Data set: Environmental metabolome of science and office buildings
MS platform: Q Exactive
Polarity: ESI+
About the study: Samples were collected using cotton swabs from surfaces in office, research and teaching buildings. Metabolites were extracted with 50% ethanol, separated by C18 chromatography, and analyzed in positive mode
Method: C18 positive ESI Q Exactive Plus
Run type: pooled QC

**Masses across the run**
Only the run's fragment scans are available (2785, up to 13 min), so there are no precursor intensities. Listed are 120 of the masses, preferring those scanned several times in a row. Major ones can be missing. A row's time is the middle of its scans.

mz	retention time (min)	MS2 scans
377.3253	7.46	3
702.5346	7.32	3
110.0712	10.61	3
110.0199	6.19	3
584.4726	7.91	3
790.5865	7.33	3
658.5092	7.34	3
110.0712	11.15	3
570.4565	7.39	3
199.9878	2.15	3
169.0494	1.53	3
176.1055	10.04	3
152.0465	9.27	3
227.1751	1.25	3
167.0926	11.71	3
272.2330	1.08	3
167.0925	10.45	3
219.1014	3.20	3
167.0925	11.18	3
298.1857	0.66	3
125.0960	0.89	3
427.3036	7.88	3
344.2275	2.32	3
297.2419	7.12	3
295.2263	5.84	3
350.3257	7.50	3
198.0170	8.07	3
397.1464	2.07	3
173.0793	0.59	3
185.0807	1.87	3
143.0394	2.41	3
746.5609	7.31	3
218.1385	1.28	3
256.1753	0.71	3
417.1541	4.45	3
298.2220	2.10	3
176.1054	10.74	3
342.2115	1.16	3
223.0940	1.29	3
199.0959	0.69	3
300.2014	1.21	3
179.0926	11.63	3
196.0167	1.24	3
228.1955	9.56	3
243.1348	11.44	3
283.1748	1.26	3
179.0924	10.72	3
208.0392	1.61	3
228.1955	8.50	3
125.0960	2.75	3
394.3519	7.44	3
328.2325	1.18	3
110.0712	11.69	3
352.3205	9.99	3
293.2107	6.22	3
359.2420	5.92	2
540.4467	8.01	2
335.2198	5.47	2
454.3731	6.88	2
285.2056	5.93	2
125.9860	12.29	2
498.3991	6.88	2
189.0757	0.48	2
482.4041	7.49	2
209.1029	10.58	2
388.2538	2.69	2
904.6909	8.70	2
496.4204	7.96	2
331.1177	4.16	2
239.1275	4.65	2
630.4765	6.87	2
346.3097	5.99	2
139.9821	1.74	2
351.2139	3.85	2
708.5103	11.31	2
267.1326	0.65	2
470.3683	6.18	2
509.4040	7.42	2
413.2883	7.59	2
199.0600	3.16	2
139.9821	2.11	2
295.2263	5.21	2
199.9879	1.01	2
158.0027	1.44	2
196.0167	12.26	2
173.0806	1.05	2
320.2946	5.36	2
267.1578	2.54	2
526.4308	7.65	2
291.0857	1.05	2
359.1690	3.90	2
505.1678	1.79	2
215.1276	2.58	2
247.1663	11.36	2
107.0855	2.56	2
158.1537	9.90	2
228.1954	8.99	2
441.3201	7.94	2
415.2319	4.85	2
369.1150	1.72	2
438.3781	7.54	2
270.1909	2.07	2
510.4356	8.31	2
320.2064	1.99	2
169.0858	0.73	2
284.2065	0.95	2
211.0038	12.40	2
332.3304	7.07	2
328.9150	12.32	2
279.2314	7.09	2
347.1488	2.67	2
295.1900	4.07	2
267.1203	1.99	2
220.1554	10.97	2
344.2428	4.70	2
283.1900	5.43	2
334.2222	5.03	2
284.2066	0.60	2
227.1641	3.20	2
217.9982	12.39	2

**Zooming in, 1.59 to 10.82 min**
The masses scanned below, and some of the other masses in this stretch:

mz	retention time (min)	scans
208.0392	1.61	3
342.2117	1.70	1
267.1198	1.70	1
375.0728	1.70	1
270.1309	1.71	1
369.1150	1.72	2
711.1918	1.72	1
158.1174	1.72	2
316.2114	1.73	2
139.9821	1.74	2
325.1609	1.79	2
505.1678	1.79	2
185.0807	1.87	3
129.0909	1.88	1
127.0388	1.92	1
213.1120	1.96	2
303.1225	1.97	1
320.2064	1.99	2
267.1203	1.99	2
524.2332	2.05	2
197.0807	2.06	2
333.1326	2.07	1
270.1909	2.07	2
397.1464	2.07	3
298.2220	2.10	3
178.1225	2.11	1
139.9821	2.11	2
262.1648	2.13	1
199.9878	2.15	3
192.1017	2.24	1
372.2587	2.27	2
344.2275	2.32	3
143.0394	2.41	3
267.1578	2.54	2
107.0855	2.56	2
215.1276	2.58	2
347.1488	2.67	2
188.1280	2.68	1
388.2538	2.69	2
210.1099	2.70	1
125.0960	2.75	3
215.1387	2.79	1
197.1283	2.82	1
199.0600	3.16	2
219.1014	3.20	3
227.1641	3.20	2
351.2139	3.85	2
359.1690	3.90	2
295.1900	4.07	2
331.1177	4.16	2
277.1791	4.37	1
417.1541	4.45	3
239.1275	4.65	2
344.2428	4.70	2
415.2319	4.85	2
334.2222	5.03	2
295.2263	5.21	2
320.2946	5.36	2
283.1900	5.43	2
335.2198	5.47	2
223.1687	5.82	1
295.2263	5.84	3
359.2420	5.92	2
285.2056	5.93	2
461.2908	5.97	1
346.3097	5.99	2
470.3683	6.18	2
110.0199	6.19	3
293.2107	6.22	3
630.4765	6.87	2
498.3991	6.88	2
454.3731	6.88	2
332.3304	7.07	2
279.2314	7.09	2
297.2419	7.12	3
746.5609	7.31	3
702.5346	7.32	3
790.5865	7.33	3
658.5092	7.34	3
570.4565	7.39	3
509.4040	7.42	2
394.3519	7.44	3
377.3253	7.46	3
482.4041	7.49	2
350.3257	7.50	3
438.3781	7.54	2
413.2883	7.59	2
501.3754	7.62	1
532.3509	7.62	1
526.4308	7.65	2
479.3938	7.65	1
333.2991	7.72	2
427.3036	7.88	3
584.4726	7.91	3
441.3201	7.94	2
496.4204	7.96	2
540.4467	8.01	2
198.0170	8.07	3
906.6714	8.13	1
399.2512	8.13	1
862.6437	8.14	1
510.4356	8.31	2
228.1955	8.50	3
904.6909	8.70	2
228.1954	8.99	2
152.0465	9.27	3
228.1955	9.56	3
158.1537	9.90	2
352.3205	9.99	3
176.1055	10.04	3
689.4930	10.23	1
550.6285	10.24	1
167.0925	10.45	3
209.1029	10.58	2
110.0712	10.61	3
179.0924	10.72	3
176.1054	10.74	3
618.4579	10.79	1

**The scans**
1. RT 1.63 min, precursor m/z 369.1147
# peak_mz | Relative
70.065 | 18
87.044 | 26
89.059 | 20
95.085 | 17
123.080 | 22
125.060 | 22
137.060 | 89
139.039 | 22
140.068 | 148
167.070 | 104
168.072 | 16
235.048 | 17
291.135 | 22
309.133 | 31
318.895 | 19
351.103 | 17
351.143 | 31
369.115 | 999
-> Small ions: 139.039 C7H7O3+, 125.060 C7H9O2+, 95.085 C7H11+, 89.059 C4H9O2+, 87.044 C4H7O2+, 70.065 C4H8N+. No confident formula. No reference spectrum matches.

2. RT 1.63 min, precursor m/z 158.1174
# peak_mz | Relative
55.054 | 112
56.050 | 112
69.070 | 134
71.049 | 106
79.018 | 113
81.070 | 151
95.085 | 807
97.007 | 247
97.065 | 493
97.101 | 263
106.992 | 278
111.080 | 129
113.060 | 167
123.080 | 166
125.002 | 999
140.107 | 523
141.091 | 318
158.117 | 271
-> The ion is C8H16NO2+. (p = 0.99).
Peak assignments:
- m/z 158.117 precursor
- m/z 141.091 C8H13O2+
- m/z 140.107 C8H14NO+
- m/z 123.080 C8H11O+
- m/z 113.060 C6H9O2+
- m/z 111.080 C7H11O+
- m/z 97.101 C7H13+
- m/z 97.065 C6H9O+
- m/z 95.085 C7H11+
- m/z 81.070 C6H9+
- m/z 79.018 C5H3O+
- m/z 71.049 C4H7O+
- m/z 69.070 C5H9+
- m/z 56.050 C3H6N+
- m/z 55.054 C4H7+

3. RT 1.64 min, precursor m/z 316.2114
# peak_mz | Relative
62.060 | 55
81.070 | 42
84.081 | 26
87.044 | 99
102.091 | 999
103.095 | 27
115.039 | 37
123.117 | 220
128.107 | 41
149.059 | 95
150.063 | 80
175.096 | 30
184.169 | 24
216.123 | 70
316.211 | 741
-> Likely formula C16H29NO5 ([M+H]+, ion C16H30NO5+). (p = 0.88). Class: Fatty Acyls.
Peak assignments:
- m/z 316.211 precursor
- m/z 216.123 C10H18NO4+
- m/z 149.059 C9H9O2+
- m/z 128.107 C7H14NO+
- m/z 123.117 C9H15+
- m/z 102.091 C5H12NO+
- m/z 87.044 C4H7O2+
- m/z 81.070 C6H9+
- m/z 62.060 C2H8NO+
Structure candidates for C16H29NO5 [M+H]+, most likely first:
- COC(=O)CCC(=O)OCCN1C(C)(C)CC(O)CC1(C)C 11%
- CC1(C)CC(OC(=O)CCCC(=O)O)CC(C)(C)N1CCO (in silico) 3%
- COC(=O)CCC(=O)OC1CC(C)(C)N(CCO)C(C)(C)C1 (in silico) 3%
- none of these 83%

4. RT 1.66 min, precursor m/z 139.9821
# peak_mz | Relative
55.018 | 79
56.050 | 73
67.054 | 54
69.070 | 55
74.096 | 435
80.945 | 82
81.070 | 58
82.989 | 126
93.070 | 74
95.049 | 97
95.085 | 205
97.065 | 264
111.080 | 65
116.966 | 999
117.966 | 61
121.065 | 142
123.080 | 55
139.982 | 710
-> No confident formula. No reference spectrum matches.

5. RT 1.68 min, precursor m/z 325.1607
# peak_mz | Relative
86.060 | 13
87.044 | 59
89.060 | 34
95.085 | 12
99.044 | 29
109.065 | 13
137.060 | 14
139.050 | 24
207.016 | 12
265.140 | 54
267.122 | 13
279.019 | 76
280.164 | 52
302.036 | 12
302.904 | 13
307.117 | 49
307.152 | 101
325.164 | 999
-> Likely formula C15H26O6 ([M+Na]+, ion C15H26NaO6+). This scan alone may not settle the call. (p = 0.86).
Peak assignments:
- m/z 325.164 precursor
- m/z 307.152 C15H24NaO5+
- m/z 265.140 C13H22NaO4+
- m/z 137.060 C8H9O2+
- m/z 109.065 C7H9O+
- m/z 99.044 C5H7O2+
- m/z 95.085 C7H11+
- m/z 89.060 C4H9O2+
- m/z 87.044 C4H7O2+

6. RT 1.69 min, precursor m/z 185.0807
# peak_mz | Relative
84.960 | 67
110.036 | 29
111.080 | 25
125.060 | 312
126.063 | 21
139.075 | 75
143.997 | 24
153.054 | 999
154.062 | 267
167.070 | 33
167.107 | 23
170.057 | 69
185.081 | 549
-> 3,4,5-Trimethoxyphenol, C9H12O4, [M+H]+, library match (level 2). SMILES COc1cc(O)cc(OC)c1OC.
Peak assignments:
- m/z 185.081 precursor
- m/z 154.062 C8H10O3+•
- m/z 153.054 C8H9O3+
- m/z 125.060 C7H9O2+

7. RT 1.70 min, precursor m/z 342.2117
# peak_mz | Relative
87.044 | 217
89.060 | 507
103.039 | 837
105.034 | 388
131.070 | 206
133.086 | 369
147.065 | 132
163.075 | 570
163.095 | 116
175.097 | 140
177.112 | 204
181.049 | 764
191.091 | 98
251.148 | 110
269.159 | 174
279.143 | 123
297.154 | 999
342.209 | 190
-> Likely formula C14H28O8 ([M+NH4]+, ion C14H32NO8+). (p = 0.88).
Peak assignments:
- m/z 342.209 precursor
- m/z 297.154 C12H25O8+
- m/z 279.143 C12H23O7+
- m/z 269.159 C11H25O7+
- m/z 251.148 C11H23O6+
- m/z 181.049 C9H9O4+
- m/z 177.112 C8H17O4+
- m/z 175.097 C8H15O4+
- m/z 163.095 C7H15O4+
- m/z 163.075 C10H11O2+
- m/z 147.065 C6H11O4+
- m/z 133.086 C6H13O3+
- m/z 131.070 C6H11O3+
- m/z 105.034 C7H5O+
- m/z 103.039 C4H7O3+
- m/z 89.060 C4H9O2+
- m/z 87.044 C4H7O2+
Structure candidates for C14H28O8 [M+NH4]+, most likely first:
- CCOC(=O)COCCOCCOCCOCCOCCO 12%
- none of these 88%

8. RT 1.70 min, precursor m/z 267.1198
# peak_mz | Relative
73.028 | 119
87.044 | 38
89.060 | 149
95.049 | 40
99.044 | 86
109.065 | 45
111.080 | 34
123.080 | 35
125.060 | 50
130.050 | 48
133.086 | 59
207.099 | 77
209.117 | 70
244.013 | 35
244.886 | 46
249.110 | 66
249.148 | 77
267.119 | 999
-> Ion formula probably C12H20NaO5+. (p = 0.61).
Peak assignments:
- m/z 267.119 precursor
- m/z 249.110 C12H18NaO4+
- m/z 209.117 C12H17O3+
- m/z 207.099 C10H16NaO3+
- m/z 133.086 C6H13O3+
- m/z 125.060 C7H9O2+
- m/z 123.080 C8H11O+
- m/z 111.080 C7H11O+
- m/z 109.065 C7H9O+
- m/z 99.044 C5H7O2+
- m/z 95.049 C6H7O+
- m/z 89.060 C4H9O2+
- m/z 87.044 C4H7O2+
- m/z 73.028 C3H5O2+

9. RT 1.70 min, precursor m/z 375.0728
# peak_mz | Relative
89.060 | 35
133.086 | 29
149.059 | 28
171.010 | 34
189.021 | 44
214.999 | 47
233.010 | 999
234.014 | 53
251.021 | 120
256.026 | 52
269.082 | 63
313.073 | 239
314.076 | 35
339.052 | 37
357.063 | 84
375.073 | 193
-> Formula candidates: C13H22NaO7P2+, score 0.65. The first would be C13H22O7P2 as [M+Na]+. If C13H22NaO7P2+: fragment formulas: 357.063 C13H20NaO6P2+, 313.073 C12H20NaO4P2+, 251.021 C6H14NaO5P2+, 233.010 C6H12NaO4P2+, 214.999 C6H10NaO3P2+. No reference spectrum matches.

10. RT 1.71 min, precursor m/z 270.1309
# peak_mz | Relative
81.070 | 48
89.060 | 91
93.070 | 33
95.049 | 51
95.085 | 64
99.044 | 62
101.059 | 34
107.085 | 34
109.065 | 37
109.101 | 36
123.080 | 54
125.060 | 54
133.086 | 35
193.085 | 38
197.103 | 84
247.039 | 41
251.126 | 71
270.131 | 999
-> Ion formula probably C11H21NNaO5+. This ion alone may not settle the call. (p = 0.87).
Peak assignments:
- m/z 270.131 precursor
- m/z 193.085 C11H13O3+
- m/z 133.086 C6H13O3+
- m/z 125.060 C7H9O2+
- m/z 123.080 C8H11O+
- m/z 109.101 C8H13+
- m/z 109.065 C7H9O+
- m/z 107.085 C8H11+
- m/z 101.059 C5H9O2+
- m/z 99.044 C5H7O2+
- m/z 95.085 C7H11+
- m/z 95.049 C6H7O+
- m/z 93.070 C7H9+
- m/z 89.060 C4H9O2+
- m/z 81.070 C6H9+

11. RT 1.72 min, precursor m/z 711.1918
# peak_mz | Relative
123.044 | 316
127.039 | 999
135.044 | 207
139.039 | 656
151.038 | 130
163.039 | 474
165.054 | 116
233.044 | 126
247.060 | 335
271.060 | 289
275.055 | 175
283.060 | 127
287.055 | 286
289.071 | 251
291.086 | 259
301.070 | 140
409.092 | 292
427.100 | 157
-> Likely formula C35H34O16 ([M+H]+, ion C35H35O16+). (p = 0.97).
Peak assignments:
- m/z 427.100 C22H19O9+
- m/z 409.092 C22H17O8+
- m/z 301.070 C16H13O6+
- m/z 291.086 C15H15O6+
- m/z 289.071 C15H13O6+
- m/z 287.055 C15H11O6+
- m/z 283.060 C16H11O5+
- m/z 275.055 C14H11O6+
- m/z 271.060 C15H11O5+
- m/z 247.060 C13H11O5+
- m/z 233.044 C12H9O5+
- m/z 165.054 C9H9O3+
- m/z 163.039 C9H7O3+
- m/z 151.038 C8H7O3+
- m/z 139.039 C7H7O3+
- m/z 135.044 C8H7O2+
- m/z 127.039 C6H7O3+
- m/z 123.044 C7H7O2+
Structure candidates for C35H34O16 [M+H]+, most likely first:
- Oc1cc(O)c2c(c1)OC(c1ccc(O)c(O)c1)C(OC1OCC(O)C(O)C1O)C2c1c(O)cc(O)c2c1OC(c1ccc(O)c(O)c1)C(O)C2 (in silico) 16%
- Oc1cc(O)c2c(c1)OC(c1ccc(O)c(O)c1)C(O)C2c1c(OC2OCC(O)C(O)C2O)cc(O)c2c1OC(c1ccc(O)c(O)c1)C(O)C2 6%
- none of these 78%

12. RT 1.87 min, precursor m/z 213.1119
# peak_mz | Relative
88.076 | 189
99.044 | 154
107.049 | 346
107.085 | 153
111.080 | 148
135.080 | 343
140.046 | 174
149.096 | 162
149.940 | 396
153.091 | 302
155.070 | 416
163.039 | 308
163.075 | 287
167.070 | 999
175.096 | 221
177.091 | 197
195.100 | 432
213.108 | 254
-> Likely formula C11H16O4 ([M+H]+, ion C11H17O4+). (p = 0.96).
Peak assignments:
- m/z 177.091 C11H13O2+
- m/z 175.096 C8H15O4+
- m/z 167.070 C9H11O3+
- m/z 163.075 C10H11O2+
- m/z 155.070 C8H11O3+
- m/z 153.091 C9H13O2+
- m/z 149.096 C10H13O+
- m/z 140.046 C7H8O3+•
- m/z 135.080 C9H11O+
- m/z 111.080 C7H11O+
- m/z 107.085 C8H11+
- m/z 107.049 C7H7O+
- m/z 99.044 C5H7O2+

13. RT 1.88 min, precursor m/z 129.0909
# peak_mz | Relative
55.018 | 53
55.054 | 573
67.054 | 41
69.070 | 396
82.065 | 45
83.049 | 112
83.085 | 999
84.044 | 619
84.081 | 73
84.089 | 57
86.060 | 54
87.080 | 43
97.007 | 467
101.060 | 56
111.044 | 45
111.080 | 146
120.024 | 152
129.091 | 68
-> Likely formula C7H12O2 ([M+H]+, ion C7H13O2+). (p = 0.95).
Peak assignments:
- m/z 129.091 precursor
- m/z 111.080 C7H11O+
- m/z 101.060 C5H9O2+
- m/z 87.080 C5H11O+
- m/z 83.085 C6H11+
- m/z 83.049 C5H7O+
- m/z 69.070 C5H9+
- m/z 67.054 C5H7+
- m/z 55.054 C4H7+
- m/z 55.018 C3H3O+

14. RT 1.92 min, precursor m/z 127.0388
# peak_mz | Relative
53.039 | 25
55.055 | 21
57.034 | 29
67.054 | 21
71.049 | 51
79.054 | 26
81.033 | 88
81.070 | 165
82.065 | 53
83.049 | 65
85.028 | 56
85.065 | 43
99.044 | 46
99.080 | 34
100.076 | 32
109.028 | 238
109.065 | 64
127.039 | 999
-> The ion is C6H7O3+. (p = 1.00).
Peak assignments:
- m/z 127.039 precursor
- m/z 109.028 C6H5O2+
- m/z 99.044 C5H7O2+
- m/z 85.028 C4H5O2+
- m/z 83.049 C5H7O+
- m/z 81.033 C5H5O+
- m/z 71.049 C4H7O+
- m/z 57.034 C3H5O+
- m/z 55.055 C4H7+
- m/z 53.039 C4H5+

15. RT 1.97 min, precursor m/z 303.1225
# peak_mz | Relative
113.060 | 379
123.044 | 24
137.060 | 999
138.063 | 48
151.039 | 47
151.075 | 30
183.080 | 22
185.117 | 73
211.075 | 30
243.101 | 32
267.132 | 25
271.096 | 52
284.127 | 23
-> Likely formula C17H18O5 ([M+H]+, ion C17H19O5+). (p = 0.93).
Peak assignments:
- m/z 271.096 C16H15O4+
- m/z 151.039 C8H7O3+
- m/z 137.060 C8H9O2+
- m/z 113.060 C6H9O2+

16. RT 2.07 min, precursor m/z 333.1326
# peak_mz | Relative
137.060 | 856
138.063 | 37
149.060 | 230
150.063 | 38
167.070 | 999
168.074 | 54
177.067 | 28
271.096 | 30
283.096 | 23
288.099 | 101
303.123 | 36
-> The ion is C18H21O6+. (p = 1.00).
Peak assignments:
- m/z 288.099 C16H16O5+•
- m/z 167.070 C9H11O3+
- m/z 149.060 C9H9O2+
- m/z 137.060 C8H9O2+

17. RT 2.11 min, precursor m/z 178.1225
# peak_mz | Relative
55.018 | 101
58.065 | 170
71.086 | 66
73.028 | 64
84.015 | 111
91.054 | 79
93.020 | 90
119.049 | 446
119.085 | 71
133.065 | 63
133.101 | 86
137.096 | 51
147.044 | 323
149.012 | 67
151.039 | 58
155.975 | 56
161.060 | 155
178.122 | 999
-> The ion is C11H16NO+. (p = 0.94).
Peak assignments:
- m/z 178.122 precursor
- m/z 137.096 C9H13O+
- m/z 133.101 C10H13+
- m/z 133.065 C9H9O+
- m/z 119.085 C9H11+
- m/z 119.049 C8H7O+
- m/z 93.020 C5H3NO+•
- m/z 91.054 C7H7+
- m/z 71.086 C5H11+
- m/z 58.065 C3H8N+
- m/z 55.018 C3H3O+
Structure candidates for C11H16NO [M]+, most likely first:
- trimethyl(phenacyl)azanium, C[N+](C)(C)CC(=O)c1ccccc1 33%
- none of these 67%

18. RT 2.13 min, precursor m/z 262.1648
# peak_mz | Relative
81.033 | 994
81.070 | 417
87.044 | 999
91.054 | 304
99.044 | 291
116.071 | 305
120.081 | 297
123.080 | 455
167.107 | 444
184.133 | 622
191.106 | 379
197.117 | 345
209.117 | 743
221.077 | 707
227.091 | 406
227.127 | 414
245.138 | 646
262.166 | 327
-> The ion is C12H24NO5+. (p = 0.98).
Peak assignments:
- m/z 262.166 precursor
- m/z 245.138 C12H21O5+
- m/z 227.127 C12H19O4+
- m/z 209.117 C12H17O3+
- m/z 197.117 C11H17O3+
- m/z 191.106 C12H15O2+
- m/z 184.133 C10H18NO2+
- m/z 167.107 C10H15O2+
- m/z 123.080 C8H11O+
- m/z 99.044 C5H7O2+
- m/z 91.054 C7H7+
- m/z 87.044 C4H7O2+
- m/z 81.070 C6H9+
- m/z 81.033 C5H5O+

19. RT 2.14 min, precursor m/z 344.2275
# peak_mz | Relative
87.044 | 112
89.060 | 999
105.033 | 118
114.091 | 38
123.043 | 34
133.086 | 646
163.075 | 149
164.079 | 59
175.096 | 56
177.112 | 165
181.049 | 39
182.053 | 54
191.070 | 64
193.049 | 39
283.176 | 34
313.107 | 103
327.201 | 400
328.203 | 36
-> heptaethylene glycol, OCCOCCOCCOCCOCCOCCOCCO; C14H30O8, [M+NH4]+. No standard was run. (p = 0.93).
Peak assignments:
- m/z 327.201 C14H31O8+
- m/z 177.112 C8H17O4+ (piece *CCOCCOCCOCCO)
- m/z 175.096 C8H15O4+
- m/z 163.075 C10H11O2+
- m/z 133.086 C6H13O3+ (piece *CCOCCOCCO)
- m/z 105.033 C7H5O+
- m/z 89.060 C4H9O2+ (piece *CCOCCO)
- m/z 87.044 C4H7O2+
Structure candidates for C14H30O8 [M+NH4]+, most likely first:
- heptaethylene glycol, OCCOCCOCCOCCOCCOCCOCCO 93%
- none of these 7%

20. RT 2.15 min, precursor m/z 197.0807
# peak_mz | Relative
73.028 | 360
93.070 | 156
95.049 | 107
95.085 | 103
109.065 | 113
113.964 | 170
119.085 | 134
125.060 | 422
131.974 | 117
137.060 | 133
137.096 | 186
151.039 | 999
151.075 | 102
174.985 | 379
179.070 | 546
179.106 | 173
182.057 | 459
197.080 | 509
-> The ion is C10H13O4+. (p = 1.00).
Peak assignments:
- m/z 197.080 precursor
- m/z 182.057 C9H10O4+•
- m/z 179.070 C10H11O3+
- m/z 151.075 C9H11O2+
- m/z 151.039 C8H7O3+
- m/z 137.060 C8H9O2+
- m/z 125.060 C7H9O2+
- m/z 119.085 C9H11+
- m/z 109.065 C7H9O+
- m/z 95.085 C7H11+
- m/z 95.049 C6H7O+
- m/z 93.070 C7H9+
- m/z 73.028 C3H5O2+

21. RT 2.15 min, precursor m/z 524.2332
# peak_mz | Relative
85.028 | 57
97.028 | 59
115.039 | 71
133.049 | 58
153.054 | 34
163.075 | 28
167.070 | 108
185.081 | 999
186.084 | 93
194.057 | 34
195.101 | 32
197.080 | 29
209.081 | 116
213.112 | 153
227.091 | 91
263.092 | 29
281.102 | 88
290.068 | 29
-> Likely formula C22H34O13 ([M+NH4]+, ion C22H38NO13+). (p = 0.98).
Peak assignments:
- m/z 281.102 C14H17O6+
- m/z 227.091 C11H15O5+
- m/z 213.112 C11H17O4+
- m/z 209.081 C11H13O4+
- m/z 185.081 C9H13O4+
- m/z 167.070 C9H11O3+
- m/z 133.049 C5H9O4+
- m/z 115.039 C5H7O3+
- m/z 97.028 C5H5O2+
- m/z 85.028 C4H5O2+

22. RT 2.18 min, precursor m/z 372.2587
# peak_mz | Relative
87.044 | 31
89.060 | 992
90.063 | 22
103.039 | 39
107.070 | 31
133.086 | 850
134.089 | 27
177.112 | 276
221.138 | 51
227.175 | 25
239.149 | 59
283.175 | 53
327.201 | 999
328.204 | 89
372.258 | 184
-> Likely formula C16H34O8 ([M+NH4]+, ion C16H38NO8+). (p = 0.95).
Peak assignments:
- m/z 372.258 precursor
- m/z 327.201 C14H31O8+
- m/z 283.175 C12H27O7+
- m/z 239.149 C10H23O6+
- m/z 177.112 C8H17O4+
- m/z 133.086 C6H13O3+
- m/z 89.060 C4H9O2+
Structure candidates for C16H34O8 [M+NH4]+, most likely first:
- CCOCCOCCOCCOCCOCCOCCOCCO 20%
- none of these 80%

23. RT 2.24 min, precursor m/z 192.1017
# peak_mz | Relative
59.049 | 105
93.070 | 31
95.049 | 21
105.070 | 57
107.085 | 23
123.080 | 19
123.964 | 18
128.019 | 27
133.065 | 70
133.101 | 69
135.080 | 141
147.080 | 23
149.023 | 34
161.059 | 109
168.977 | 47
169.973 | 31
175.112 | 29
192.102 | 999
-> The ion is C11H14NO2+. (p = 1.00).
Peak assignments:
- m/z 192.102 precursor
- m/z 161.059 C10H9O2+
- m/z 147.080 C10H11O+
- m/z 135.080 C9H11O+
- m/z 133.101 C10H13+
- m/z 133.065 C9H9O+
- m/z 123.080 C8H11O+
- m/z 107.085 C8H11+
- m/z 105.070 C8H9+
- m/z 95.049 C6H7O+
- m/z 93.070 C7H9+
- m/z 59.049 C3H7O+

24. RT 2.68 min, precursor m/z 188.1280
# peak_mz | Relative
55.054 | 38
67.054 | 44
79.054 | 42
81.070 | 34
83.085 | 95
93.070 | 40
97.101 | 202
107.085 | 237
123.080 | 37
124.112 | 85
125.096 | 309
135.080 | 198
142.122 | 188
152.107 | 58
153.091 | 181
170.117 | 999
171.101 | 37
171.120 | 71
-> Tentatively 9-amino-9-oxononanoic acid, NC(=O)CCCCCCCC(=O)O (C9H17NO3, [M+H]+). (p = 0.52).
Peak assignments:
- m/z 170.117 C9H16NO2+
- m/z 153.091 C9H13O2+
- m/z 152.107 C9H14NO+
- m/z 142.122 C8H16NO+
- m/z 135.080 C9H11O+
- m/z 125.096 C8H13O+
- m/z 124.112 C8H14N+
- m/z 107.085 C8H11+
- m/z 97.101 C7H13+
- m/z 93.070 C7H9+
- m/z 83.085 C6H11+
- m/z 79.054 C6H7+
- m/z 67.054 C5H7+
Structure candidates for C9H17NO3 [M+H]+, most likely first:
- 9-amino-9-oxononanoic acid, NC(=O)CCCCCCCC(=O)O 52%
- 8-amino-7-oxononanoic acid, CC(N)C(=O)CCCCCC(=O)O 7%
- 8-amino-2-methyl-8-oxooctanoic acid, CC(CCCCCC(N)=O)C(=O)O 5%
- none of these 36%

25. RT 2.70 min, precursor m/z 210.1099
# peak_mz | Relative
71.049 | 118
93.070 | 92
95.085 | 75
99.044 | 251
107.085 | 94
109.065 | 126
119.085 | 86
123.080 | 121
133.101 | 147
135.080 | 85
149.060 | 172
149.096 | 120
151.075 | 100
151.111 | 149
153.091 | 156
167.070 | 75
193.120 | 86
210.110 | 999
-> Comes out with scan 24, and together they fit one molecule, C9H17NO3, as [M+H]+ there and [M+Na]+ here. That would make the ion C9H17NNaO3+.
Peak assignments:
- m/z 210.110 precursor
- m/z 153.091 C9H13O2+
- m/z 151.075 C9H11O2+
- m/z 135.080 C9H11O+
- m/z 123.080 C8H11O+
- m/z 119.085 C9H11+
- m/z 109.065 C7H9O+
- m/z 107.085 C8H11+
- m/z 99.044 C5H7O2+
- m/z 95.085 C7H11+
- m/z 93.070 C7H9+
- m/z 71.049 C4H7O+

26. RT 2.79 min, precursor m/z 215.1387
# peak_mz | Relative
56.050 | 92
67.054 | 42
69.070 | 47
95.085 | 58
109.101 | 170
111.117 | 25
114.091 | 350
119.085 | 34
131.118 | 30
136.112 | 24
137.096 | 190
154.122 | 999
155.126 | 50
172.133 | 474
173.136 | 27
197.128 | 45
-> [M+H]+ of C10H18N2O3, probably Dethiobiotin, CC1NC(=O)NC1CCCCCC(=O)O. (p = 0.78).
Peak assignments:
- m/z 197.128 C10H17N2O2+
- m/z 172.133 C9H18NO2+
- m/z 154.122 C9H16NO+
- m/z 137.096 C9H13O+
- m/z 114.091 C6H12NO+
- m/z 109.101 C8H13+
- m/z 95.085 C7H11+
- m/z 69.070 C5H9+
- m/z 67.054 C5H7+
- m/z 56.050 C3H6N+
Structure candidates for C10H18N2O3 [M+H]+, most likely first:
- Dethiobiotin, CC1NC(=O)NC1CCCCCC(=O)O 78%
- none of these 22%

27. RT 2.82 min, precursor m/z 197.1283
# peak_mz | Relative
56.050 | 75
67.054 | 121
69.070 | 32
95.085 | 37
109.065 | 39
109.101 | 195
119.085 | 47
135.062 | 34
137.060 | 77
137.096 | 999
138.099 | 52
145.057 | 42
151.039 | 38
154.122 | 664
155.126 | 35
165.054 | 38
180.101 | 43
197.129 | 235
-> Comes out with scan 26, and the two masses fit one molecule, C10H18N2O3, as [M+H]+ there and [M+H-H2O]+ here. So this ion is probably C10H17N2O2+.
Peak assignments:
- m/z 197.129 precursor
- m/z 180.101 C10H14NO2+
- m/z 154.122 C9H16NO+
- m/z 137.096 C9H13O+
- m/z 137.060 C8H9O2+
- m/z 119.085 C9H11+
- m/z 109.101 C8H13+
- m/z 67.054 C5H7+
- m/z 56.050 C3H6N+

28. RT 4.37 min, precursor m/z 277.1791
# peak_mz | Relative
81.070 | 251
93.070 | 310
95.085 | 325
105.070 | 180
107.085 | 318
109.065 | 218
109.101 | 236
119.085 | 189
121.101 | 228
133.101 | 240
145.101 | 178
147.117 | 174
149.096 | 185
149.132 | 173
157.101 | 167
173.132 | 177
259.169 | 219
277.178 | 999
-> Level 3: related to the [M+H-H2O]+ ion of 2-Methyl-6-methylidene-9-propan-2-yl-11-oxatricyclo[6.2.1.01,5]undecan-8-ol, C=C1CC2(O)OC3(CC2C(C)C)C(C)CCC13, with +C2H2O2 (+58.0055 Da). That gives C17H25O3+. Treat the relationship as a lead only.
Peak assignments:
- m/z 277.178 precursor
- m/z 259.169 C17H23O2+
- m/z 173.132 C13H17+
- m/z 149.132 C11H17+
- m/z 149.096 C10H13O+
- m/z 147.117 C11H15+
- m/z 145.101 C11H13+
- m/z 133.101 C10H13+
- m/z 121.101 C9H13+
- m/z 119.085 C9H11+
- m/z 109.101 C8H13+
- m/z 109.065 C7H9O+
- m/z 107.085 C8H11+
- m/z 105.070 C8H9+
- m/z 95.085 C7H11+
- m/z 93.070 C7H9+
- m/z 81.070 C6H9+

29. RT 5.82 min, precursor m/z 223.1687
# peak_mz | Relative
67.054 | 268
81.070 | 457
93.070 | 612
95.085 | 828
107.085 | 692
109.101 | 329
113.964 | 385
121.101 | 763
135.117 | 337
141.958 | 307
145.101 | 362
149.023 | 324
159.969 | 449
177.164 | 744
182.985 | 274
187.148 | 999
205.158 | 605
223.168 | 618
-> Tentatively 14-methyl-1-oxacyclotetradeca-3,5-dien-2-one, CC1CCCCCCCC=CC=CC(=O)O1 (C14H22O2, [M+H]+). (p = 0.63).
Peak assignments:
- m/z 223.168 precursor
- m/z 205.158 C14H21O+
- m/z 187.148 C14H19+
- m/z 177.164 C13H21+
- m/z 145.101 C11H13+
- m/z 135.117 C10H15+
- m/z 121.101 C9H13+
- m/z 109.101 C8H13+
- m/z 107.085 C8H11+
- m/z 95.085 C7H11+
- m/z 93.070 C7H9+
- m/z 81.070 C6H9+
- m/z 67.054 C5H7+
Structure candidates for C14H22O2 [M+H]+, most likely first:
- 14-methyl-1-oxacyclotetradeca-3,5-dien-2-one, CC1CCCCCCCC=CC=CC(=O)O1 63%
- 1-oxacyclopentadeca-3,12-dien-2-one, O=C1C=CCCCCCCCC=CCCO1 6%
- 3-methylidene-1-oxaspiro[4.9]tetradecan-2-one, C=C1CC2(CCCCCCCCC2)OC1=O 4%
- none of these 27%

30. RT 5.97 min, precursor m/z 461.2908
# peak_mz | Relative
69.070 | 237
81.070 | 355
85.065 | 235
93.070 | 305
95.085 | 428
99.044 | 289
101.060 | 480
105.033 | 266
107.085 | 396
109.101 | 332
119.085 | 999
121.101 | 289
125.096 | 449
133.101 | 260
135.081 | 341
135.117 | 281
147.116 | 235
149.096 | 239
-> Formula candidates: C28H37N4O2+, score 0.51; C27H41O6+, score 0.15. The first would be C28H36N4O2 as [M+H]+. If C28H37N4O2+: fragment formulas: 149.096 C10H13O+, 147.116 C11H15+, 135.117 C10H15+, 135.081 C9H11O+, 133.101 C10H13+, 125.096 C8H13O+, 121.101 C9H13+, 119.085 C9H11+, 109.101 C8H13+, 107.085 C8H11+, 105.033 C7H5O+, 101.060 C5H9O2+, 99.044 C5H7O2+, 95.085 C7H11+, 93.070 C7H9+, 85.065 C5H9O+, 81.070 C6H9+, 69.070 C5H9+. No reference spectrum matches. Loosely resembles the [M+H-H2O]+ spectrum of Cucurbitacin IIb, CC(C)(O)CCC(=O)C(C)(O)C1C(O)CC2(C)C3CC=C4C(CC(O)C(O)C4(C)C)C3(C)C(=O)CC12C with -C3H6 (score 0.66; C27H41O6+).

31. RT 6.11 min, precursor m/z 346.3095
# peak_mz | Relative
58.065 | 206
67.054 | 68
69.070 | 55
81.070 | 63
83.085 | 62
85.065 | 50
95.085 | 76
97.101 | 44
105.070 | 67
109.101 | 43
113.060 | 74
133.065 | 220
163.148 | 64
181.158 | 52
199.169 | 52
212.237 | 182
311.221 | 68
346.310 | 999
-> Likely formula C23H40NO ([M]+, ion C23H40NO+). (p = 0.74).
Peak assignments:
- m/z 346.310 precursor
- m/z 212.237 C14H30N+
- m/z 181.158 C12H21O+
- m/z 163.148 C12H19+
- m/z 133.065 C9H9O+
- m/z 109.101 C8H13+
- m/z 105.070 C8H9+
- m/z 97.101 C7H13+
- m/z 95.085 C7H11+
- m/z 85.065 C5H9O+
- m/z 83.085 C6H11+
- m/z 81.070 C6H9+
- m/z 69.070 C5H9+
- m/z 67.054 C5H7+
- m/z 58.065 C3H8N+
Structure candidates for C23H40NO [M]+, most likely first:
- dodecyl-dimethyl-[(2R)-1-oxo-1-phenylpropan-2-yl]azanium, CCCCCCCCCCCC[N+](C)(C)C(C)C(=O)c1ccccc1 29%
- CCCCCCCCCCCC[N+](C)(C)Cc1ccc(C(C)=O)cc1 (in silico) 4%
- none of these 67%

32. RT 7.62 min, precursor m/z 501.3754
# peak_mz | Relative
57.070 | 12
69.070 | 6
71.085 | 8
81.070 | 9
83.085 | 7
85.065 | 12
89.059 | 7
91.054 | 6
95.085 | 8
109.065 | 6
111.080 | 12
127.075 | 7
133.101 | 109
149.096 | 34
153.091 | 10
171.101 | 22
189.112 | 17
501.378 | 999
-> Tentatively 3,6,9,12,15,18-Hexaoxadotriacontan-1-ol, CCCCCCCCCCCCCCOCCOCCOCCOCCOCCOCCO or a related isomer (C26H54O7, [M+Na]+). This ion alone may not settle the call. (p = 0.61).
Peak assignments:
- m/z 501.378 precursor
- m/z 189.112 C9H17O4+
- m/z 171.101 C9H15O3+
- m/z 153.091 C9H13O2+
- m/z 149.096 C10H13O+
- m/z 133.101 C10H13+
- m/z 127.075 C7H11O2+
- m/z 111.080 C7H11O+
- m/z 109.065 C7H9O+
- m/z 95.085 C7H11+
- m/z 91.054 C7H7+
- m/z 85.065 C5H9O+
- m/z 83.085 C6H11+
- m/z 81.070 C6H9+
- m/z 71.085 C5H11+
- m/z 69.070 C5H9+
- m/z 57.070 C4H9+

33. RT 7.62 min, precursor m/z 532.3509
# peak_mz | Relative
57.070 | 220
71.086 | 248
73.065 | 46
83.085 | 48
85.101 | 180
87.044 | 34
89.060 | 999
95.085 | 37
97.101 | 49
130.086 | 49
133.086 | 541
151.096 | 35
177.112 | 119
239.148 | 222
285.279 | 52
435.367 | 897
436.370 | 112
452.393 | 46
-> Tentatively CCCCCCCCCCCCCCOCCOCCOCCOCCOCCOS(=O)(=O)O or a related isomer (C24H50O9S, [M+NH4]+). (p = 0.69).
Peak assignments:
- m/z 435.367 C24H51O6+
- m/z 285.279 C18H37O2+
- m/z 239.148 C10H23O6+
- m/z 177.112 C8H17O4+
- m/z 133.086 C6H13O3+
- m/z 97.101 C7H13+
- m/z 89.060 C4H9O2+
- m/z 85.101 C6H13+
- m/z 83.085 C6H11+
- m/z 73.065 C4H9O+
- m/z 71.086 C5H11+
- m/z 57.070 C4H9+

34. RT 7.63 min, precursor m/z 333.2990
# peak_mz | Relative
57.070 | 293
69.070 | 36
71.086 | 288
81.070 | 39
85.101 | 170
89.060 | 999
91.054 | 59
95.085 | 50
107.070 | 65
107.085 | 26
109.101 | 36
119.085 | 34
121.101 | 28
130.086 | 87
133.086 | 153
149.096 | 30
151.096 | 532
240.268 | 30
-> Tentatively 2-[2-(2-tridecoxyethoxy)ethoxy]ethanol, CCCCCCCCCCCCCOCCOCCOCCO or a related isomer (C19H40O4, [M+H]+). (p = 0.62). Class: Organooxygen compounds.
Peak assignments:
- m/z 151.096 C6H15O4+
- m/z 107.070 C4H11O3+
- m/z 95.085 C7H11+
- m/z 91.054 C7H7+
- m/z 85.101 C6H13+
- m/z 71.086 C5H11+
- m/z 57.070 C4H9+

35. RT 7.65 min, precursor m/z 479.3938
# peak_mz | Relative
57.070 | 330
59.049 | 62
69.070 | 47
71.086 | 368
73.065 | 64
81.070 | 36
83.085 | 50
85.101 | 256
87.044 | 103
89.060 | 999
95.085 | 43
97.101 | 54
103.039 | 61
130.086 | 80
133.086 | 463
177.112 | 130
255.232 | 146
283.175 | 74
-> Appears at about the same time as scan 32, and the two masses fit one molecule, C26H54O7, as [M+Na]+ there and [M+H]+ here. Tentatively 3,6,9,12,15,18-Hexaoxadotriacontan-1-ol, CCCCCCCCCCCCCCOCCOCCOCCOCCOCCOCCO or a related isomer (C26H54O7, [M+H]+). (p = 0.65).
Peak assignments:
- m/z 283.175 C12H27O7+
- m/z 255.232 C16H31O2+
- m/z 103.039 C4H7O3+
- m/z 97.101 C7H13+
- m/z 95.085 C7H11+
- m/z 87.044 C4H7O2+
- m/z 85.101 C6H13+
- m/z 83.085 C6H11+
- m/z 73.065 C4H9O+
- m/z 71.086 C5H11+
- m/z 69.070 C5H9+
- m/z 59.049 C3H7O+
- m/z 57.070 C4H9+

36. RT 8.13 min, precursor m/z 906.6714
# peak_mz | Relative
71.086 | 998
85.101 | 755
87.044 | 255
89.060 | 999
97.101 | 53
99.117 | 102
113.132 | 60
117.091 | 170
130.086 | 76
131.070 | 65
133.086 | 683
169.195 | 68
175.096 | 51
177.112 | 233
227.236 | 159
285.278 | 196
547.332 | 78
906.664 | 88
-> Likely formula C45H92O16 ([M+NH4]+, ion C45H96NO16+). (p = 0.90).
Peak assignments:
- m/z 906.664 precursor
- m/z 547.332 C24H51O13+
- m/z 285.278 C18H37O2+
- m/z 227.236 C15H31O+
- m/z 177.112 C8H17O4+
- m/z 175.096 C8H15O4+
- m/z 169.195 C12H25+
- m/z 133.086 C6H13O3+
- m/z 131.070 C6H11O3+
- m/z 117.091 C6H13O2+
- m/z 113.132 C8H17+
- m/z 99.117 C7H15+
- m/z 97.101 C7H13+
- m/z 89.060 C4H9O2+
- m/z 87.044 C4H7O2+
- m/z 85.101 C6H13+
- m/z 71.086 C5H11+

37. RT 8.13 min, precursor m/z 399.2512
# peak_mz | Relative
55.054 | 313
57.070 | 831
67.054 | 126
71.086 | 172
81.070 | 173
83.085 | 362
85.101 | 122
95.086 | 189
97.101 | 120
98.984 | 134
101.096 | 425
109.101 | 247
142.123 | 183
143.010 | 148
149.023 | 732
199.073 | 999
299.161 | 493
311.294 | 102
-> Tentatively Tri(butoxyethyl)phosphate, CCCCOCCOP(=O)(OCCOCCCC)OCCOCCCC (C18H39O7P, [M+H]+). This scan alone may not settle the call. (p = 0.56).
Peak assignments:
- m/z 299.161 C12H28O6P+
- m/z 199.073 C6H16O5P+
- m/z 143.010 C2H8O5P+
- m/z 109.101 C8H13+
- m/z 101.096 C6H13O+
- m/z 98.984 H4O4P+
- m/z 97.101 C7H13+
- m/z 95.086 C7H11+
- m/z 85.101 C6H13+
- m/z 83.085 C6H11+
- m/z 81.070 C6H9+
- m/z 71.086 C5H11+
- m/z 67.054 C5H7+
- m/z 57.070 C4H9+
- m/z 55.054 C4H7+
Structure candidates for C18H39O7P [M+H]+, most likely first:
- Tri(butoxyethyl)phosphate, CCCCOCCOP(=O)(OCCOCCCC)OCCOCCCC 56%
- tris[2-(2-methylpropoxy)ethyl] phosphate, CC(C)COCCOP(=O)(OCCOCC(C)C)OCCOCC(C)C 3%
- none of these 41%

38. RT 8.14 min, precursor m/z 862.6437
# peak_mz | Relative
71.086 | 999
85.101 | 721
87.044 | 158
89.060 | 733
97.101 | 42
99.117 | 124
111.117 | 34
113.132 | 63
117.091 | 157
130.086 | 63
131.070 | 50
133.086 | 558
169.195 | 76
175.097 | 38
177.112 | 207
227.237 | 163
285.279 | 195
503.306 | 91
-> Likely formula C43H88O15 ([M+NH4]+, ion C43H92NO15+). (p = 0.78).
Peak assignments:
- m/z 503.306 C22H47O12+
- m/z 285.279 C18H37O2+
- m/z 227.237 C15H31O+
- m/z 177.112 C8H17O4+
- m/z 169.195 C12H25+
- m/z 133.086 C6H13O3+
- m/z 131.070 C6H11O3+
- m/z 117.091 C6H13O2+
- m/z 113.132 C8H17+
- m/z 99.117 C7H15+
- m/z 97.101 C7H13+
- m/z 89.060 C4H9O2+
- m/z 87.044 C4H7O2+
- m/z 85.101 C6H13+
- m/z 71.086 C5H11+
Structure candidates for C43H88O15 [M+NH4]+, most likely first:
- CCCCCCCCCCCCOCC(C)OCC(C)OCC(C)OCCOCCOCCOCCOCCOCCOCCOCCOCCOCCOCCO (in silico) 15%
- none of these 85%

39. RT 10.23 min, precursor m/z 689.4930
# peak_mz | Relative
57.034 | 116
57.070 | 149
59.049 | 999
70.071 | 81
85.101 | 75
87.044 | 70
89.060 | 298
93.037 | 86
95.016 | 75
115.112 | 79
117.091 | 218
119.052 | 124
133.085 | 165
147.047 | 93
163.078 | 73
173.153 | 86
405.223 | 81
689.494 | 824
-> Small ions: 133.085 C6H13O3+, 117.091 C6H13O2+, 115.112 C7H15O+, 89.060 C4H9O2+, 87.044 C4H7O2+, 85.101 C6H13+, 59.049 C3H7O+, 57.070 C4H9+, 57.034 C3H5O+. Commonly read as 133.085 (polyethylene glycol unit), 89.060 (polyethylene glycol unit), though other structures fit. No confident formula. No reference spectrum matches.

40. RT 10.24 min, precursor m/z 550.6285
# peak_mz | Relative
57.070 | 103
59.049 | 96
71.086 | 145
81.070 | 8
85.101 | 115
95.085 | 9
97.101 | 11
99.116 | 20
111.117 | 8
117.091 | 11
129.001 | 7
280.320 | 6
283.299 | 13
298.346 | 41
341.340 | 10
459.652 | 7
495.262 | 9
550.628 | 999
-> Ion formula probably C38H80N+. (p = 0.81). Class: Organonitrogen compounds.
Peak assignments:
- m/z 550.628 precursor
- m/z 298.346 C20H44N+
- m/z 111.117 C8H15+
- m/z 99.116 C7H15+
- m/z 97.101 C7H13+
- m/z 85.101 C6H13+
- m/z 71.086 C5H11+
- m/z 57.070 C4H9+
Structure candidates for C38H79N [M+H]+, most likely first:
- N,N-dimethylhexatriacontan-1-amine, CCCCCCCCCCCCCCCCCCCCCCCCCCCCCCCCCCCCN(C)C 13%
- none of these 87%

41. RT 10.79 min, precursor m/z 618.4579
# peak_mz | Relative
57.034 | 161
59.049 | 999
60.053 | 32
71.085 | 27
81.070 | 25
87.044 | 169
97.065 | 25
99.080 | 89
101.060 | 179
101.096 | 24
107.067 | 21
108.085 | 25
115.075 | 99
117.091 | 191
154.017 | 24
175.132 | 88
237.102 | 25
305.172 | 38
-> Small ions: 117.091 C6H13O2+, 115.075 C6H11O2+, 101.060 C5H9O2+, 99.080 C6H11O+, 87.044 C4H7O2+, 59.049 C3H7O+, 57.034 C3H5O+. Formula candidates: C33H64NO9+, score 0.29. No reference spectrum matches.

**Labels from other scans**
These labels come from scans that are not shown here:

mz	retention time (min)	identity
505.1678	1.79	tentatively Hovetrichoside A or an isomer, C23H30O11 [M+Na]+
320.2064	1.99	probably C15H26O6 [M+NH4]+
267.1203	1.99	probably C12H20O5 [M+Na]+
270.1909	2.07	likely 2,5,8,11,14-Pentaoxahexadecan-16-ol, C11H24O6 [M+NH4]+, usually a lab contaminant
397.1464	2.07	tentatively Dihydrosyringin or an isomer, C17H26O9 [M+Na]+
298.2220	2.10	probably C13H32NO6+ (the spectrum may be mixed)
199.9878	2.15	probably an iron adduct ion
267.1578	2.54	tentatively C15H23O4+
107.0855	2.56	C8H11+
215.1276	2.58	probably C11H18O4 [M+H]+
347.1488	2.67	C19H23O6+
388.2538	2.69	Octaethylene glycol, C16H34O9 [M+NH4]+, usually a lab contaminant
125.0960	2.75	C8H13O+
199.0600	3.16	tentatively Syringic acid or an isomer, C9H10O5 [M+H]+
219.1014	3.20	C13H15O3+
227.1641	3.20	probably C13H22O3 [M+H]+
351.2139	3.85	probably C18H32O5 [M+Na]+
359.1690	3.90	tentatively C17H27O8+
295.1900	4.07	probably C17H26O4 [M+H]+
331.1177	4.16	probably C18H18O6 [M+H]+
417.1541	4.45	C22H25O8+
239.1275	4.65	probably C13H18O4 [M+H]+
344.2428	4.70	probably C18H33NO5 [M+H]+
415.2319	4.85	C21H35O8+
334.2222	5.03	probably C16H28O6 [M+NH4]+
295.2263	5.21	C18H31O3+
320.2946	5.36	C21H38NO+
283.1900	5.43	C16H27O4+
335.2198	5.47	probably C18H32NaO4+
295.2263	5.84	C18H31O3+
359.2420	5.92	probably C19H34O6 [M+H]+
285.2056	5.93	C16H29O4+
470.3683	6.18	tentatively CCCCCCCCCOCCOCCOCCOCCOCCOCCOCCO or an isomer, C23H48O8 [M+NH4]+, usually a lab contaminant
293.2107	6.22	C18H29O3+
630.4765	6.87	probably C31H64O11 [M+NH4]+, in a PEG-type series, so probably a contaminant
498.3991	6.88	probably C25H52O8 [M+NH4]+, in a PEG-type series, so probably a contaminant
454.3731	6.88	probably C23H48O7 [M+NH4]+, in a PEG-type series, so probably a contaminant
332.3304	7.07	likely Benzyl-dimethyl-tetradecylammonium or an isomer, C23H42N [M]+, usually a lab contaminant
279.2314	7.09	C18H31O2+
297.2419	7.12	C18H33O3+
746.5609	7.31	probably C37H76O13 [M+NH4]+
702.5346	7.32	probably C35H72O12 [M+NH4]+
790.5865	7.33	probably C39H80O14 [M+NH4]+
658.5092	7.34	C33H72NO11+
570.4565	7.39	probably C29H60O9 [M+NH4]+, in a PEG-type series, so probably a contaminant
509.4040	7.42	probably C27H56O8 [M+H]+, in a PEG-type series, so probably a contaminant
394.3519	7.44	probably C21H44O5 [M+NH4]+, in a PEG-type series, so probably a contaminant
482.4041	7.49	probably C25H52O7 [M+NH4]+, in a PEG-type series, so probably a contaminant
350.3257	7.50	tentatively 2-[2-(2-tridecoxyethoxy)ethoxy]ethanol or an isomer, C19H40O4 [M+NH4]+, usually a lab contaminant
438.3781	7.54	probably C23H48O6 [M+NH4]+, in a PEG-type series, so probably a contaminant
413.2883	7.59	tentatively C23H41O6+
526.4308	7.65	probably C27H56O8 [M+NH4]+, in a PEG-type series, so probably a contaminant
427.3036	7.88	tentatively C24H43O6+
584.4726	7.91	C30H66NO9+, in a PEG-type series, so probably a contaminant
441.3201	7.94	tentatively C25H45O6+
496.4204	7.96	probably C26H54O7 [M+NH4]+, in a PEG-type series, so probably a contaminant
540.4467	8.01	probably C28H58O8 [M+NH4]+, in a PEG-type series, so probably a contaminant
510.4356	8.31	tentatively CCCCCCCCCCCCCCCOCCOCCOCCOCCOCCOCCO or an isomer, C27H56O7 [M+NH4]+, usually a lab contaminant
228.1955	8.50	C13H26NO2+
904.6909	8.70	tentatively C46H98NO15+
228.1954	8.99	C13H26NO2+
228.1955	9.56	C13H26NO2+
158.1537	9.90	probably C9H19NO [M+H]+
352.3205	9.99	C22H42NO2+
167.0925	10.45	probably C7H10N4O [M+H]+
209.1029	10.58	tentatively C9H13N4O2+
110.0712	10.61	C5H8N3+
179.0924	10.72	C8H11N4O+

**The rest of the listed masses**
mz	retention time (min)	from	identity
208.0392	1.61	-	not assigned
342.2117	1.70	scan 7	probably C14H28O8 [M+NH4]+
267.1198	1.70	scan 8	tentatively C12H20NaO5+
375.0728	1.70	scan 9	not assigned
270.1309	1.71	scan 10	tentatively C11H21NNaO5+
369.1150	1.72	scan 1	not assigned
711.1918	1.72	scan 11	probably C35H34O16 [M+H]+
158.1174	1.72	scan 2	C8H16NO2+
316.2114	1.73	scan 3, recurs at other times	probably C16H29NO5 [M+H]+ (perhaps background, or a peak's tail)
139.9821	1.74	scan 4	not assigned
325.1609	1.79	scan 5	probably C15H26O6 [M+Na]+
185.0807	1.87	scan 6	putatively 3,4,5-Trimethoxyphenol, C9H12O4 [M+H]+
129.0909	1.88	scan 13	probably C7H12O2 [M+H]+
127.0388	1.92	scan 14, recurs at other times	C6H7O3+ (perhaps background, or a peak's tail)
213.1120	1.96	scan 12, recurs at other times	probably C11H16O4 [M+H]+ (perhaps background, or a peak's tail)
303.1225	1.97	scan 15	probably C17H18O5 [M+H]+
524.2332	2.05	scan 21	probably C22H34O13 [M+NH4]+
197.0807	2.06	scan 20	C10H13O4+
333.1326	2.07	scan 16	C18H21O6+
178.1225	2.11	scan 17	C11H16NO+
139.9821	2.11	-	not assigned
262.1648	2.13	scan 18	C12H24NO5+
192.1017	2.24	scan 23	C11H14NO2+
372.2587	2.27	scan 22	probably C16H34O8 [M+NH4]+, in a PEG-type series, so probably a contaminant
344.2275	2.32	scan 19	heptaethylene glycol, C14H30O8 [M+NH4]+, usually a lab contaminant
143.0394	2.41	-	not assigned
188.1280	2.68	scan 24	tentatively 9-amino-9-oxononanoic acid, C9H17NO3 [M+H]+
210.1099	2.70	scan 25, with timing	probably [M+Na]+ of the molecule that gives 188.1280 (tentatively 9-amino-9-oxononanoic acid)
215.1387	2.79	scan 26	likely Dethiobiotin, C10H18N2O3 [M+H]+
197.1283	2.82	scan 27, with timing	probably [M+H-H2O]+ of the molecule that gives 215.1387 (likely Dethiobiotin)
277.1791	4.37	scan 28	C17H25O3+
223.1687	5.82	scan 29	tentatively 14-methyl-1-oxacyclotetradeca-3,5-dien-2-one, C14H22O2 [M+H]+
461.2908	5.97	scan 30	not assigned
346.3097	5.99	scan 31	probably C23H40NO [M]+
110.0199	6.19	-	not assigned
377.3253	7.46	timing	probably [M+H]+ of the molecule that gives 394.3519 (C21H44O5), in a PEG-type series, so probably a contaminant
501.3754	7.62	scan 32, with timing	probably [M+Na]+ of the molecule that gives 479.3938 (tentatively 3,6,9,12,15,18-Hexaoxadotriacontan-1-ol or an isomer), usually a lab contaminant
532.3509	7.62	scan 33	tentatively CCCCCCCCCCCCCCOCCOCCOCCOCCOCCOS(=O)(=O)O or an isomer, C24H50O9S [M+NH4]+, usually a lab contaminant
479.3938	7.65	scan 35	tentatively 3,6,9,12,15,18-Hexaoxadotriacontan-1-ol or an isomer, C26H54O7 [M+H]+, usually a lab contaminant
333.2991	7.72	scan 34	tentatively 2-[2-(2-tridecoxyethoxy)ethoxy]ethanol or an isomer, C19H40O4 [M+H]+, usually a lab contaminant
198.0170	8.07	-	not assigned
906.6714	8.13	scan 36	probably C45H92O16 [M+NH4]+, in a PEG-type series, so probably a contaminant
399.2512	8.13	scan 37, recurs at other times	tentatively Tri(butoxyethyl)phosphate, C18H39O7P [M+H]+, usually a lab contaminant (perhaps background, or a peak's tail)
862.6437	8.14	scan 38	probably C43H88O15 [M+NH4]+, in a PEG-type series, so probably a contaminant
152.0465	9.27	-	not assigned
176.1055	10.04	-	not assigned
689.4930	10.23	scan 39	not assigned
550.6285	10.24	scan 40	tentatively C38H80N+
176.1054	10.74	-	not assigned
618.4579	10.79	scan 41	not assigned

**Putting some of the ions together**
- At 2.68 min, 2 masses probably come from one molecule, tentatively 9-amino-9-oxononanoic acid (C9H17NO3): 188.1280 [M+H]+ and 210.1099 [M+Na]+.
- At 2.79 min, 2 masses probably come from one molecule, likely Dethiobiotin (C10H18N2O3): 215.1387 [M+H]+ and 197.1283 [M+H-H2O]+.
- At 7.44 min, 2 masses probably come from one molecule, C21H44O5, in a PEG-type series, so probably a contaminant: 394.3519 [M+NH4]+ and 377.3253 [M+H]+.
- At 7.65 min, 2 masses probably come from one molecule, tentatively 3,6,9,12,15,18-Hexaoxadotriacontan-1-ol or an isomer (C26H54O7), usually a lab contaminant: 479.3938 [M+H]+ and 501.3754 [M+Na]+.